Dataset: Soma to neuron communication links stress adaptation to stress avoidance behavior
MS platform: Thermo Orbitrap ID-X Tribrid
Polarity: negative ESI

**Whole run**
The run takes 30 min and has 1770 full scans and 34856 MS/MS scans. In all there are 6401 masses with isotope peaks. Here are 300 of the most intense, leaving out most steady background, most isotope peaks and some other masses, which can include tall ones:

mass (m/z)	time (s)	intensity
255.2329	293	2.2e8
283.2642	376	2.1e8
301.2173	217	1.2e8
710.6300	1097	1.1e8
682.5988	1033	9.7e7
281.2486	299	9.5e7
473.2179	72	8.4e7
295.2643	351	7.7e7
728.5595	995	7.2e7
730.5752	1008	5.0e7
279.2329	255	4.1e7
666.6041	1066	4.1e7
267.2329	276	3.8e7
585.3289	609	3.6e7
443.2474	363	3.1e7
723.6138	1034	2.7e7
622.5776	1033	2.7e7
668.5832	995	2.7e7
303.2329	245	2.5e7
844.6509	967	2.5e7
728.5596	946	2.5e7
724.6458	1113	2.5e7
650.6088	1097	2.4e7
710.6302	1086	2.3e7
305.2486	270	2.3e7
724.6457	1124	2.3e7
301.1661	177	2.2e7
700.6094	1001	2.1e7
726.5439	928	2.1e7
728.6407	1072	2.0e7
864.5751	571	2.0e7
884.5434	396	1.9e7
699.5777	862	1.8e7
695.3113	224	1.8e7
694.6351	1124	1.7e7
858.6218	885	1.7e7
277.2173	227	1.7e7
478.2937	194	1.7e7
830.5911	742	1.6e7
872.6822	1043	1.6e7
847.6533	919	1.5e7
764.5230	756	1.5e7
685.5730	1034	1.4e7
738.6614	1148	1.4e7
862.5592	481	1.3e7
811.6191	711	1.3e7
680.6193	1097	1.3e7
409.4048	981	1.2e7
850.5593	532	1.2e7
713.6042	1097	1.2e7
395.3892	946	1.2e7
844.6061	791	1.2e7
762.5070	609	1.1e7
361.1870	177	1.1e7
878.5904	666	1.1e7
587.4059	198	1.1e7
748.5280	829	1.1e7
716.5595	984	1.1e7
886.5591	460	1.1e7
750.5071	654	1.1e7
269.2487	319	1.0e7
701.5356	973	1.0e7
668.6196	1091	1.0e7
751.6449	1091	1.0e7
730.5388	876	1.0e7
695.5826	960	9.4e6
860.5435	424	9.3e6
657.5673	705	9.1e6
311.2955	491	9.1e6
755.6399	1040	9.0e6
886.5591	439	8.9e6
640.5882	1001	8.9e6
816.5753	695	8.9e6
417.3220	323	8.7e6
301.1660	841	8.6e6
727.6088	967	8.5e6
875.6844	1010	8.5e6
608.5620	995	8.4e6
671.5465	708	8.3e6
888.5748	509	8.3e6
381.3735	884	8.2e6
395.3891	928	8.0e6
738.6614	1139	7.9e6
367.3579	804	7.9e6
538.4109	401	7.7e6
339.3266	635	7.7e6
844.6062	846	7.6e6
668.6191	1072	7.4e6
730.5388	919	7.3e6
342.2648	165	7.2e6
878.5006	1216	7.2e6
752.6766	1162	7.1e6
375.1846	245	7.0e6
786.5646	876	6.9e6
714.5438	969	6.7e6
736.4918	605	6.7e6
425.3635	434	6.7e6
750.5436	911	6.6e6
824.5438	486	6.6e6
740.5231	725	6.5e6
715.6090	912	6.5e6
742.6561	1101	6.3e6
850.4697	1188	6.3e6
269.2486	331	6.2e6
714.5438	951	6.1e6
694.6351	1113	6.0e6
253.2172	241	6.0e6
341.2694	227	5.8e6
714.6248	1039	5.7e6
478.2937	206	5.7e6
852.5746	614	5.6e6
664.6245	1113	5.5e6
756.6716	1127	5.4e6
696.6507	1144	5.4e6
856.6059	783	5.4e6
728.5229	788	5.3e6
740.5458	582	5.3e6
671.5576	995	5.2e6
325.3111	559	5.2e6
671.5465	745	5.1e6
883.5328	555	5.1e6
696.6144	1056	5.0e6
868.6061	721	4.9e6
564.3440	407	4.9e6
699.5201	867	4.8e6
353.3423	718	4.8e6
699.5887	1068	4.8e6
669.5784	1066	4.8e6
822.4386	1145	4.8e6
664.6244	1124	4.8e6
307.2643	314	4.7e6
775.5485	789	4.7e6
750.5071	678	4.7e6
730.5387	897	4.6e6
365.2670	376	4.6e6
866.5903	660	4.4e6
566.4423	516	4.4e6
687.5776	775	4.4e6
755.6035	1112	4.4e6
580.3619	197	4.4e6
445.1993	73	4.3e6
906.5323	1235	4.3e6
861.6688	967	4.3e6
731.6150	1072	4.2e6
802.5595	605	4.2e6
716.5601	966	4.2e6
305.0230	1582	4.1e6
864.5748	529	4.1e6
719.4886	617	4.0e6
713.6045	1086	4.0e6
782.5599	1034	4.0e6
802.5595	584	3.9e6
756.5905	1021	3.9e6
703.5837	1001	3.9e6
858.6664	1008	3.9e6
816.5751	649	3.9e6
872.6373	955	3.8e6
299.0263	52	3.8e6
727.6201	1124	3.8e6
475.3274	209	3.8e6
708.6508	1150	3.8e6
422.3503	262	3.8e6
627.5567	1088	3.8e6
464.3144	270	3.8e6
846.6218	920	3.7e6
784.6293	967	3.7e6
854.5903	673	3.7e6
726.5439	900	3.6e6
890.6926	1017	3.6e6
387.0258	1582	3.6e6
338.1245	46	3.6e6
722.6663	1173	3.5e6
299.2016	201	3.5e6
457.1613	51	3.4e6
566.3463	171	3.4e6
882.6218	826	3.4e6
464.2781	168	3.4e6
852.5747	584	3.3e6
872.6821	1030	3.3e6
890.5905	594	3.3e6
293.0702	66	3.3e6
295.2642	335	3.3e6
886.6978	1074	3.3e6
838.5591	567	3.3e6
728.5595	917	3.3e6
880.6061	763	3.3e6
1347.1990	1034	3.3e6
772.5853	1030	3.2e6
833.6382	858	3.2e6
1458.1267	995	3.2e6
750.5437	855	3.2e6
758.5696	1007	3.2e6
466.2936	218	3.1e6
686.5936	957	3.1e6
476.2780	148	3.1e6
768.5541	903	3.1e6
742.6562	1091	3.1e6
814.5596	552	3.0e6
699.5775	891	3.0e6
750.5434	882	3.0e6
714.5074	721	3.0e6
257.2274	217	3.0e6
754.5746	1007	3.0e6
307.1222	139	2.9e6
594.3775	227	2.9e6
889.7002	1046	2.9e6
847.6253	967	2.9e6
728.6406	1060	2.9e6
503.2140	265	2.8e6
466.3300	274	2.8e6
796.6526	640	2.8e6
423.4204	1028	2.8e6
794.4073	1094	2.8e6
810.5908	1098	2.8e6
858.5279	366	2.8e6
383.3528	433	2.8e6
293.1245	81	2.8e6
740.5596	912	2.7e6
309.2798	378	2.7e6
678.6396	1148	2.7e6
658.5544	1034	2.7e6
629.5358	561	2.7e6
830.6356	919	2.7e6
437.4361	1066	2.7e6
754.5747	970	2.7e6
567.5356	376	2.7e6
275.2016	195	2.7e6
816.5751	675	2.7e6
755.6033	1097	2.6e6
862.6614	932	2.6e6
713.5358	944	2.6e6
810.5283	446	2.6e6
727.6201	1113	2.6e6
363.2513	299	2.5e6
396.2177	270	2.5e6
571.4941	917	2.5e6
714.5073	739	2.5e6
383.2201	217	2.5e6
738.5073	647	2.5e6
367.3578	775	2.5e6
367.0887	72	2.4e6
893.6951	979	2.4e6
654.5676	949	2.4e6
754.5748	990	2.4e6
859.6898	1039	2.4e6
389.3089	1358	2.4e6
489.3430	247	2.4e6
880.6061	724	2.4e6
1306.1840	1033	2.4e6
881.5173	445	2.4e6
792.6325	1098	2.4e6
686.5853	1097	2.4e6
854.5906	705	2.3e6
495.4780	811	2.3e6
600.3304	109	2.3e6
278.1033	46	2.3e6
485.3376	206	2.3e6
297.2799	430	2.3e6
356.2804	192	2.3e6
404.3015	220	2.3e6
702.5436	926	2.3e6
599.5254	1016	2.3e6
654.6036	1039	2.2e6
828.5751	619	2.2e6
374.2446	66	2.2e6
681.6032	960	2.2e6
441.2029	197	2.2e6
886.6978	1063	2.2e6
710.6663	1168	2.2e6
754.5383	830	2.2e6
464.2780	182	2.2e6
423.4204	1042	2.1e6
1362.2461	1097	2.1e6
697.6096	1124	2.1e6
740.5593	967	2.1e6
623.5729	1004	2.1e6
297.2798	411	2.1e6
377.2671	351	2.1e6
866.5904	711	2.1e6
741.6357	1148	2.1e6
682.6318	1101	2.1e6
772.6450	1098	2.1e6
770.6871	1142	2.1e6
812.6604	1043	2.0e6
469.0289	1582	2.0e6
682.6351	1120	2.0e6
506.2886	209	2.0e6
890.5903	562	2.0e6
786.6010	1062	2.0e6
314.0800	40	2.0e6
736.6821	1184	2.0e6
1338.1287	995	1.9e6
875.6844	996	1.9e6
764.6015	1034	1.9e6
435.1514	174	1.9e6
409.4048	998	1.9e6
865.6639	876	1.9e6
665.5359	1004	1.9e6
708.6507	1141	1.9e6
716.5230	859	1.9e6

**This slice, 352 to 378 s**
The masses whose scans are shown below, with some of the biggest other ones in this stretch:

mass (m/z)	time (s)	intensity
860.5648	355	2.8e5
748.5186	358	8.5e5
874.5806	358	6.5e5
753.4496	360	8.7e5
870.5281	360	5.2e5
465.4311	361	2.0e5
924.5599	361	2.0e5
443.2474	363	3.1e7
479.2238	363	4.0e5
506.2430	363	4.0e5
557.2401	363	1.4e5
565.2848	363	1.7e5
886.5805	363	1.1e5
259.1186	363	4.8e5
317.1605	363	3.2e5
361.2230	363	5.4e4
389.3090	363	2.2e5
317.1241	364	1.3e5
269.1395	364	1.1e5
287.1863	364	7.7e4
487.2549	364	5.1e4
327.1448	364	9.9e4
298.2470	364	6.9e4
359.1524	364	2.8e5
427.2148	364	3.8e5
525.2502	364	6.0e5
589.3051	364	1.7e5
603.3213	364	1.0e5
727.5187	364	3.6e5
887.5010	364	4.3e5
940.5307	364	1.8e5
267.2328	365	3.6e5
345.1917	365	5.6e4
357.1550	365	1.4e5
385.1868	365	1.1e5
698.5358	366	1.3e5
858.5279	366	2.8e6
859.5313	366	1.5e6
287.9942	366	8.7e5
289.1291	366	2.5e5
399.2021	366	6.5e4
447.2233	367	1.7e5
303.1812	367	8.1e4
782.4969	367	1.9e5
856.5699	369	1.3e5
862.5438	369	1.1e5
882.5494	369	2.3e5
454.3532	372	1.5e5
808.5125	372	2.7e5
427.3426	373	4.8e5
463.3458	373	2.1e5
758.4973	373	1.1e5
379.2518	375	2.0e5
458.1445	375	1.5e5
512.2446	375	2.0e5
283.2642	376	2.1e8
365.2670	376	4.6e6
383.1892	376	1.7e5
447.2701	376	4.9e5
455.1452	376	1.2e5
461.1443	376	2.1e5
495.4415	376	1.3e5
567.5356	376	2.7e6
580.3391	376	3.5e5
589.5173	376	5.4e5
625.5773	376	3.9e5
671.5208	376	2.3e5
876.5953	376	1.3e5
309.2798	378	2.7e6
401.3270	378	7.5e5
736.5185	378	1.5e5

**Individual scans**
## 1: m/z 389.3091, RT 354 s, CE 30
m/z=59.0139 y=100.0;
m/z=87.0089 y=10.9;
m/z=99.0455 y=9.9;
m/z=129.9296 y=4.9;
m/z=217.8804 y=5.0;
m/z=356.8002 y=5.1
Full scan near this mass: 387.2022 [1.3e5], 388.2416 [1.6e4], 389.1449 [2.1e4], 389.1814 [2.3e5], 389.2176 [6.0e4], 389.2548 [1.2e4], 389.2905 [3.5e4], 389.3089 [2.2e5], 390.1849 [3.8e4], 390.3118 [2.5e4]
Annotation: Tentative formulas, best first: C22H45O3S- 0.38. The spectrum may be mixed.

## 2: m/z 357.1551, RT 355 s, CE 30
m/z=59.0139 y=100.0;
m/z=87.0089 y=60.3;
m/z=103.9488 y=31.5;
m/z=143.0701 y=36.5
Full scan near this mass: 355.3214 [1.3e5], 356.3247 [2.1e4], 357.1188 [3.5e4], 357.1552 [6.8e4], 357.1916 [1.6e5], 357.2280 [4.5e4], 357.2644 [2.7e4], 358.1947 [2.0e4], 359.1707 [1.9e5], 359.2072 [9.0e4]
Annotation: Tentative composition C17H25O8-. (p = 0.89) The spectrum may be mixed.

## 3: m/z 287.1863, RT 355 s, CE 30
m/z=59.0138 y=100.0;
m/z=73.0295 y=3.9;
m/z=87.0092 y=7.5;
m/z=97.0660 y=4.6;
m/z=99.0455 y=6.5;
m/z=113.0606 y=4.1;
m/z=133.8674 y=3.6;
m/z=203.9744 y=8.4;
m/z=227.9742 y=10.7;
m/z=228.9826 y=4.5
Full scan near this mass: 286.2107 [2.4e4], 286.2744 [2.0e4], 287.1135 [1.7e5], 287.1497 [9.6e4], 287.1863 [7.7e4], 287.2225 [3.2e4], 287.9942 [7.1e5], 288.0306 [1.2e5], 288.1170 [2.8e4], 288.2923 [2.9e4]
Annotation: Tentative composition C15H27O5-. Another ion of the same compound would help confirm this. (p = 0.82) The spectrum may be mixed.

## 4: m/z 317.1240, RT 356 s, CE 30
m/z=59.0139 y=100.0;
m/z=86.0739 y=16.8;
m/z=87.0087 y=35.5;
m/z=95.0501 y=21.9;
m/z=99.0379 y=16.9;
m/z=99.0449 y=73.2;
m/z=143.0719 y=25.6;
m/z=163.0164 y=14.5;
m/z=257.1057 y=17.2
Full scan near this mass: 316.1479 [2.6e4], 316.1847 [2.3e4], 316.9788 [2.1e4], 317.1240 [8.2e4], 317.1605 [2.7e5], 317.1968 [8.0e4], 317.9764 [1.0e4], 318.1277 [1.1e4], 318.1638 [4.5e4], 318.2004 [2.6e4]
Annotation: Composition C14H21O8-; not identified further. (p = 0.94)

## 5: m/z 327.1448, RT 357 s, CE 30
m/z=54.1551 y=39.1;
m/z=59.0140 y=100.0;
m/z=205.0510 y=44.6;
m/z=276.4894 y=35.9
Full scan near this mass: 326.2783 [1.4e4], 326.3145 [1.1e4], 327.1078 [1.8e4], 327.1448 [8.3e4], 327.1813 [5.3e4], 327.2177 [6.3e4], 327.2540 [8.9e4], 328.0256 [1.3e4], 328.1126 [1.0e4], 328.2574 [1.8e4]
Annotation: Tentative composition C16H23O7-. This scan alone may not settle the call. The spectrum may be mixed.

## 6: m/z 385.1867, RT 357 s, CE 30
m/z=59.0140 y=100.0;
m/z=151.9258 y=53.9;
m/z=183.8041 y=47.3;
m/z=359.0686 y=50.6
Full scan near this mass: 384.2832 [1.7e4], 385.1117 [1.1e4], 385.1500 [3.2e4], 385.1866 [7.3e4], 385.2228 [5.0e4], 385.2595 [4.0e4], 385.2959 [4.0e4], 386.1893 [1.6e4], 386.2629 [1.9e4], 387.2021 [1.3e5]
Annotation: Composition C19H29O8-; not identified further. This scan alone may not settle the call. The spectrum may be mixed.

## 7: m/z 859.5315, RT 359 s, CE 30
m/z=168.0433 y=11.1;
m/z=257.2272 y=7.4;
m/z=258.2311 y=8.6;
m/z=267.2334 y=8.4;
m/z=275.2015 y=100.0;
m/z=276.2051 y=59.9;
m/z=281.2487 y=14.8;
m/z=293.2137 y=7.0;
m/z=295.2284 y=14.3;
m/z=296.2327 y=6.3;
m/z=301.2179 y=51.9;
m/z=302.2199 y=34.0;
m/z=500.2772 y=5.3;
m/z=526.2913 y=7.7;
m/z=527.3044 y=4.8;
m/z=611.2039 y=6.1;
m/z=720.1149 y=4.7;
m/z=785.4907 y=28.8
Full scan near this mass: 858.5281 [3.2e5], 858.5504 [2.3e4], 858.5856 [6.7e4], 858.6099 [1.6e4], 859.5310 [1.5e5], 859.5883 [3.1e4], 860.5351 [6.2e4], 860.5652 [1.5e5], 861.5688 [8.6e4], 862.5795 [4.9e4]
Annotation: [M+CH3COO]- of PC 38:9, C46H74NO8P. The selected precursor is its M+1 isotope peak. (p = 0.90)

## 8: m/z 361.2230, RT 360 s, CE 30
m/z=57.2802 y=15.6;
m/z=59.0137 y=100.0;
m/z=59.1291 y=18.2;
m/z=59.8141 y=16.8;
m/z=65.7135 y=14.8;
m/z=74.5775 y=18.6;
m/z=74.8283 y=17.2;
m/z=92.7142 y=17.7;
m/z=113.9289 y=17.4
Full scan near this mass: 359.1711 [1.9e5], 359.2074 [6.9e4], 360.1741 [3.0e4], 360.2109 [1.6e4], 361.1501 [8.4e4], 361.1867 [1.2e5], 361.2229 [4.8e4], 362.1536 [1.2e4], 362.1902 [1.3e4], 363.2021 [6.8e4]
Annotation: Composition C18H33O7-; not identified further. This scan alone may not settle the call. The spectrum may be mixed.

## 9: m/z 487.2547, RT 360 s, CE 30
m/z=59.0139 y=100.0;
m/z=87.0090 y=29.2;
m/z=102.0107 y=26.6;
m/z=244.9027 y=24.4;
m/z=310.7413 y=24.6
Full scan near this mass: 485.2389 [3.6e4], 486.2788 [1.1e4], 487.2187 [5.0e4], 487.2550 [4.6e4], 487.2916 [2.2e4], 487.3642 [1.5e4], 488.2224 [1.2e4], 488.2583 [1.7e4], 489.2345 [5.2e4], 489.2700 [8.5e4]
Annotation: Tentative formulas, best first: C24H39O10- 0.70. The spectrum may be mixed.

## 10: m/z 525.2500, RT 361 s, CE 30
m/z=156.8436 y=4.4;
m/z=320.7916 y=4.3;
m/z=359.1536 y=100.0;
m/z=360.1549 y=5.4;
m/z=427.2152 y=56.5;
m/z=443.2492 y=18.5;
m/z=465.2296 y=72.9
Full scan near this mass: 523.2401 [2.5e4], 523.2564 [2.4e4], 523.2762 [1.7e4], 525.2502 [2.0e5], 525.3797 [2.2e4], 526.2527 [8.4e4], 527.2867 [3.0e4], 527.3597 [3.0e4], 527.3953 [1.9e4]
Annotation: Tentative formulas, best first: C29H35F2N4OS- 0.71. If right, neutral C29H36F2N4OS, [M-H]-.

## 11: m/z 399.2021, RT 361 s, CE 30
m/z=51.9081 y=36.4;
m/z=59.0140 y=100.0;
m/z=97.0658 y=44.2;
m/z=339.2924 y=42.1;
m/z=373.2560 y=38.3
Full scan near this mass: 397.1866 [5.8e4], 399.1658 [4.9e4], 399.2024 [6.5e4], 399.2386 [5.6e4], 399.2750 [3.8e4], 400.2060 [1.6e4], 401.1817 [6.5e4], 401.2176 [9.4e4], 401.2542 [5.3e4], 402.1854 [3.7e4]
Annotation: Composition C20H31O8-; not identified further. (p = 0.90)

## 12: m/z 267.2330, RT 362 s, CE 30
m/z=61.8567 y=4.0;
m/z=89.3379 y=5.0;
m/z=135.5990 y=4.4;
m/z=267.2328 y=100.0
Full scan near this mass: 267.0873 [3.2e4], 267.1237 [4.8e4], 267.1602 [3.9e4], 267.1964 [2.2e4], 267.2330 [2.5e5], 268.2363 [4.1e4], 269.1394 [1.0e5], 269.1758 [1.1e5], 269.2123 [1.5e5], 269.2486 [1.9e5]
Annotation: Composition C17H31O2-; not identified further. This scan alone may not settle the call.

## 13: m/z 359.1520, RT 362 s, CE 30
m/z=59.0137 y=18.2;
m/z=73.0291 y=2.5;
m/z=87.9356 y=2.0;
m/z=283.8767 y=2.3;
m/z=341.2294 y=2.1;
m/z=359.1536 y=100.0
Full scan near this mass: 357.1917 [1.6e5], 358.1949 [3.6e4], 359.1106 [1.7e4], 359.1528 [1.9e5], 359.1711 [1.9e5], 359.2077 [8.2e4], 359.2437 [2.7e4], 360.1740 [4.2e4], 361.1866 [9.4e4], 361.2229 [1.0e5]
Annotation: Tentative composition C17H25O8-. The selected precursor is its M+2 isotope peak. (p = 0.70) The spectrum may be mixed.

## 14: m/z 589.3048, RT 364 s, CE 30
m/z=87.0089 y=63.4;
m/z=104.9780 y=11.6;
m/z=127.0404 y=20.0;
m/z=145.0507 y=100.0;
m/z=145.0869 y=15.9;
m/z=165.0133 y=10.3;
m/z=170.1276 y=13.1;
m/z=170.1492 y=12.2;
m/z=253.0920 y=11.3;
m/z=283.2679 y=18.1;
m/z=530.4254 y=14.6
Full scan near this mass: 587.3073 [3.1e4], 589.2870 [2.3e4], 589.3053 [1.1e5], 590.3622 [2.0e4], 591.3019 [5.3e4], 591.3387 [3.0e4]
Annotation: Unassigned.

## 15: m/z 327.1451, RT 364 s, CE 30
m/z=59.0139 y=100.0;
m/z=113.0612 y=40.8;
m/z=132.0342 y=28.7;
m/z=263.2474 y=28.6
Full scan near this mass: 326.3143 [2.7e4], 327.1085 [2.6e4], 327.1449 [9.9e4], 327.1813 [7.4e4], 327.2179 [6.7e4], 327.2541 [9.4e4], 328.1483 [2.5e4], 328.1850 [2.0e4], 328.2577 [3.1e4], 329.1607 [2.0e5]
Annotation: Tentative composition C16H23O7-. This scan alone may not settle the call. (p = 0.86) The spectrum may be mixed.

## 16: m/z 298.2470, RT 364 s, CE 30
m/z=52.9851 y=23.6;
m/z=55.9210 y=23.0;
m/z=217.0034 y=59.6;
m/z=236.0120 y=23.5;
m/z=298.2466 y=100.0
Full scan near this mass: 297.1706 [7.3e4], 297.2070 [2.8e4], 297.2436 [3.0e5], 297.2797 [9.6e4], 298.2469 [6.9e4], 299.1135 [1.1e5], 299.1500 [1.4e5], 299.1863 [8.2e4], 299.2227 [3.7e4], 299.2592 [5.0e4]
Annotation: Tentative composition C18H33O3-. The selected precursor is its M+1 isotope peak.

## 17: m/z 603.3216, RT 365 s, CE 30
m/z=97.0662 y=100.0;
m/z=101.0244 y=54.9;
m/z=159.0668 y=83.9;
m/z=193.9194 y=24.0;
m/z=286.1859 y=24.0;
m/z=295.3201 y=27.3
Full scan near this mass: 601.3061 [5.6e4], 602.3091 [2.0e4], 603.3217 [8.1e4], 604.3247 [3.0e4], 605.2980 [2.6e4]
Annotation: No confident match or formula.

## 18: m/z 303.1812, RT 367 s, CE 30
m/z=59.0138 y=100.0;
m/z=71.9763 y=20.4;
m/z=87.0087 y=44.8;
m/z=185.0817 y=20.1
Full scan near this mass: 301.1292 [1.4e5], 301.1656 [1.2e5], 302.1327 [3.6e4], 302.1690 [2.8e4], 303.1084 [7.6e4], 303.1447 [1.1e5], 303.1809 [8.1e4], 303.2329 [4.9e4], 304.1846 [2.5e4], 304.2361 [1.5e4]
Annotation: Composition C15H27O6-; not identified further. (p = 0.94)

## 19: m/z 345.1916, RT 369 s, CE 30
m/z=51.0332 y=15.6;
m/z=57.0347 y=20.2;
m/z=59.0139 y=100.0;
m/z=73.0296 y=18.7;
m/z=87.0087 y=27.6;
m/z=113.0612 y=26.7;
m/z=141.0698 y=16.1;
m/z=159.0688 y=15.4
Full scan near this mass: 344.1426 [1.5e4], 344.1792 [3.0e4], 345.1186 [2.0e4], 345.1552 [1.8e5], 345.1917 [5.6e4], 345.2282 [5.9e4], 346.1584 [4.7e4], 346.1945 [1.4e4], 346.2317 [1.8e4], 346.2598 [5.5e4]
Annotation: Composition C17H29O7-; not identified further. (p = 0.98)

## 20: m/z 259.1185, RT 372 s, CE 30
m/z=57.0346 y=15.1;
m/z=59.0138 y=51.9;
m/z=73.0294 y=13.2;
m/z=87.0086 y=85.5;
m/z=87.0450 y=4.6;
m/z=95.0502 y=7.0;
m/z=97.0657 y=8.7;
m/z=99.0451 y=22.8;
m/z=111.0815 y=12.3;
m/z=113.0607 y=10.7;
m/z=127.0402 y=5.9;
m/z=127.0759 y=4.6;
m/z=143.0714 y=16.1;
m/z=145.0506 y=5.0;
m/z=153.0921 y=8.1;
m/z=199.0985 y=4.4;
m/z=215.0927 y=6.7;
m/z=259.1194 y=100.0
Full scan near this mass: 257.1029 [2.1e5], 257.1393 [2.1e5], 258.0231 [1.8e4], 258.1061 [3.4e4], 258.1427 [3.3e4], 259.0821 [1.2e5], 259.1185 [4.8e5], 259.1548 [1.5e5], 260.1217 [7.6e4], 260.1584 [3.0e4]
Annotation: Composition C12H19O6-; not identified further. (p = 0.99)

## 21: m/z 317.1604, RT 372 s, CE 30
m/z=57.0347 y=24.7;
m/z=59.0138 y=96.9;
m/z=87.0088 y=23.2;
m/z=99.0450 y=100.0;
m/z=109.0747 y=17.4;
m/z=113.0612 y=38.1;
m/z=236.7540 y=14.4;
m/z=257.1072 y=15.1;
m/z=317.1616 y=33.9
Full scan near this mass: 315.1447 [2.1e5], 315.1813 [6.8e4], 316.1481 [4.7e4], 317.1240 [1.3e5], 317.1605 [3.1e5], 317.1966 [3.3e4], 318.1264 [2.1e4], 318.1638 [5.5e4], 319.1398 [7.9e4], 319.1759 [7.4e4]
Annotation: Composition C15H25O7-; not identified further. (p = 0.92)

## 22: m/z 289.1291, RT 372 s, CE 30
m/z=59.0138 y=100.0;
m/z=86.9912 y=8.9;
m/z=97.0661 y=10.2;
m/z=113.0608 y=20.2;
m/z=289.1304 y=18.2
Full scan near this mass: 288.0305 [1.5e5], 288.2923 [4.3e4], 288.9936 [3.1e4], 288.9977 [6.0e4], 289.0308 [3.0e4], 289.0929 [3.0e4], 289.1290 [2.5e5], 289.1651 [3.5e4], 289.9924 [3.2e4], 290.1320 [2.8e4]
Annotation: Composition C13H21O7-; not identified further. (p = 0.99)

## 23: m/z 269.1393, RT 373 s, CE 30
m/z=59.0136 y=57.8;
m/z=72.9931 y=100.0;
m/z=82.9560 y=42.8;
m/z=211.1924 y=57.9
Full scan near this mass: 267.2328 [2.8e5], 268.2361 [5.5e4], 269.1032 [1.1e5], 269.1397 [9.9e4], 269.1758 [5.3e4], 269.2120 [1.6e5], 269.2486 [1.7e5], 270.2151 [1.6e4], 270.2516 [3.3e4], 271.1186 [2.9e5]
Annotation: Composition C14H21O5-; not identified further. (p = 0.98)

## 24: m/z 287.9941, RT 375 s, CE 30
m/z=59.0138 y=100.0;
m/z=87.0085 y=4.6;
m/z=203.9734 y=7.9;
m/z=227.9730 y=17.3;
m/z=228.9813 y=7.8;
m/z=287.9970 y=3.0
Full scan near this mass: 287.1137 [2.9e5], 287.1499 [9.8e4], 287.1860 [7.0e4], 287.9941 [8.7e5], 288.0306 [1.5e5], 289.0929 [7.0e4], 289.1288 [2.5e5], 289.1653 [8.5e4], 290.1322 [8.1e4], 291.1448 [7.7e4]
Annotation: Tentative formulas, best first: C8H8N3O5P2- 0.39. Neutral losses: C2H4O2 to 227.9730.

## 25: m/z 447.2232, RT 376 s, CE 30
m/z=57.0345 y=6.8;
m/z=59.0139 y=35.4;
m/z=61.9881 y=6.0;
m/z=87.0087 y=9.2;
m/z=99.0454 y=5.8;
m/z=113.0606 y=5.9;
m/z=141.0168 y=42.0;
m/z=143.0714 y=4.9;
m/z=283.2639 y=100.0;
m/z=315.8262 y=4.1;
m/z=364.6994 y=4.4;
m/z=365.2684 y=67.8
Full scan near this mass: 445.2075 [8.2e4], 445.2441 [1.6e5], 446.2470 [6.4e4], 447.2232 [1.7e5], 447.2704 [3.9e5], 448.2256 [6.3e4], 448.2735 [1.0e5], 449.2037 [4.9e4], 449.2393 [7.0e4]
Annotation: Tentative composition C21H35O10-. Another ion of the same compound would help confirm this. (p = 0.70) The spectrum may be mixed.

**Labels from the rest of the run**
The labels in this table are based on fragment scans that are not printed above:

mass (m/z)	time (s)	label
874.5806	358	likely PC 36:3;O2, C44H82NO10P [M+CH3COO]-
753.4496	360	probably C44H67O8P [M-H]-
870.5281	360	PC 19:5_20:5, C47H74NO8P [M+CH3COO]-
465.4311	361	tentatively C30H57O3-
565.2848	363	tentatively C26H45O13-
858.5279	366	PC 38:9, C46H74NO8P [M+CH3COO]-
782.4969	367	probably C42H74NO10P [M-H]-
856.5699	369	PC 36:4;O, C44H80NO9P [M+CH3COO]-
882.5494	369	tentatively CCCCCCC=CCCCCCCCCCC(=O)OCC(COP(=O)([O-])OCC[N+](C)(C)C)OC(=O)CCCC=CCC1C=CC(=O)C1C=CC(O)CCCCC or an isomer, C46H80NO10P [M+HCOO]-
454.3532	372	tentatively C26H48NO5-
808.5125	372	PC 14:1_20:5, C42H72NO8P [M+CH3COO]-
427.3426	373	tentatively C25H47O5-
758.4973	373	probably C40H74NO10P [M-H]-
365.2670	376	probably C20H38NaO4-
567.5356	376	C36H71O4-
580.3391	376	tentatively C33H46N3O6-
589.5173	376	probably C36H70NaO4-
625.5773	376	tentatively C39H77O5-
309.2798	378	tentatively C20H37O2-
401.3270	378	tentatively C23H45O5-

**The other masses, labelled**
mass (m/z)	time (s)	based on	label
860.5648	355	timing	probably [M+HCOO]- of the molecule that gives 874.5806 (likely PC 36:3;O2)
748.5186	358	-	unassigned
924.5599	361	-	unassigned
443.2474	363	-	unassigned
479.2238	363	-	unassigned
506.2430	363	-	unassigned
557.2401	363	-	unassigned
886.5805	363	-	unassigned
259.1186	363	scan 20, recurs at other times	C12H19O6- (perhaps background, or a peak's tail)
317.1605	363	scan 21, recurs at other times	C15H25O7- (perhaps background, or a peak's tail)
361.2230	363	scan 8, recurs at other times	probably C18H33O7- (the spectrum may be mixed) (perhaps background, or a peak's tail)
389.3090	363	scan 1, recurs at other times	unassigned (perhaps background, or a peak's tail)
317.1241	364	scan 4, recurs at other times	C14H21O8- (perhaps background, or a peak's tail)
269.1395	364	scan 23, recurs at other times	C14H21O5- (perhaps background, or a peak's tail)
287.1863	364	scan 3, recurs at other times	tentatively C15H27O5- (the spectrum may be mixed) (perhaps background, or a peak's tail)
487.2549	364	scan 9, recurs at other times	unassigned (perhaps background, or a peak's tail)
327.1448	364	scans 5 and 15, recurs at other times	tentatively C16H23O7- (the spectrum may be mixed) (perhaps background, or a peak's tail)
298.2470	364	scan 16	perhaps an isotope peak of C18H33O3-
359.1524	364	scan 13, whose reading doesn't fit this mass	unassigned
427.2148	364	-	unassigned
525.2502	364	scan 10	unassigned
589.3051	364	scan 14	unassigned
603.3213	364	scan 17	unassigned
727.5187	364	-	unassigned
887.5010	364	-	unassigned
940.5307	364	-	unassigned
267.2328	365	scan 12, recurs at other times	probably C17H31O2- (perhaps background, or a peak's tail)
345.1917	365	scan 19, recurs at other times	C17H29O7- (perhaps background, or a peak's tail)
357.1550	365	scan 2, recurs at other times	tentatively C17H25O8- (the spectrum may be mixed) (perhaps background, or a peak's tail)
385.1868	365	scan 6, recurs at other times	probably C19H29O8- (the spectrum may be mixed) (perhaps background, or a peak's tail)
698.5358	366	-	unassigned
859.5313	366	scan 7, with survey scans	probably an isotope peak of 858.5279
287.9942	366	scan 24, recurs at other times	unassigned (perhaps background, or a peak's tail)
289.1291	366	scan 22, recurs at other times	C13H21O7- (perhaps background, or a peak's tail)
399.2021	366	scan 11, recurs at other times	C20H31O8- (perhaps background, or a peak's tail)
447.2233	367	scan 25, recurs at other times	tentatively C21H35O10- (the spectrum may be mixed) (perhaps background, or a peak's tail)
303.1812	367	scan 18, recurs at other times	C15H27O6- (perhaps background, or a peak's tail)
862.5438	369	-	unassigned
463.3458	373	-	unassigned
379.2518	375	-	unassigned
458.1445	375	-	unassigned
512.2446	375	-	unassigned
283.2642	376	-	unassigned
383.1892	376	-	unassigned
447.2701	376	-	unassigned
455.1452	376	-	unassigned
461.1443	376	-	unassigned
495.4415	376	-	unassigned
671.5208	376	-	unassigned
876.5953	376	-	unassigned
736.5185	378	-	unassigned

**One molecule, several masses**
- At 358 s, 2 masses probably come from one molecule, likely PC 36:3;O2 (C44H82NO10P): 874.5806 [M+CH3COO]- and 860.5648 [M+HCOO]-.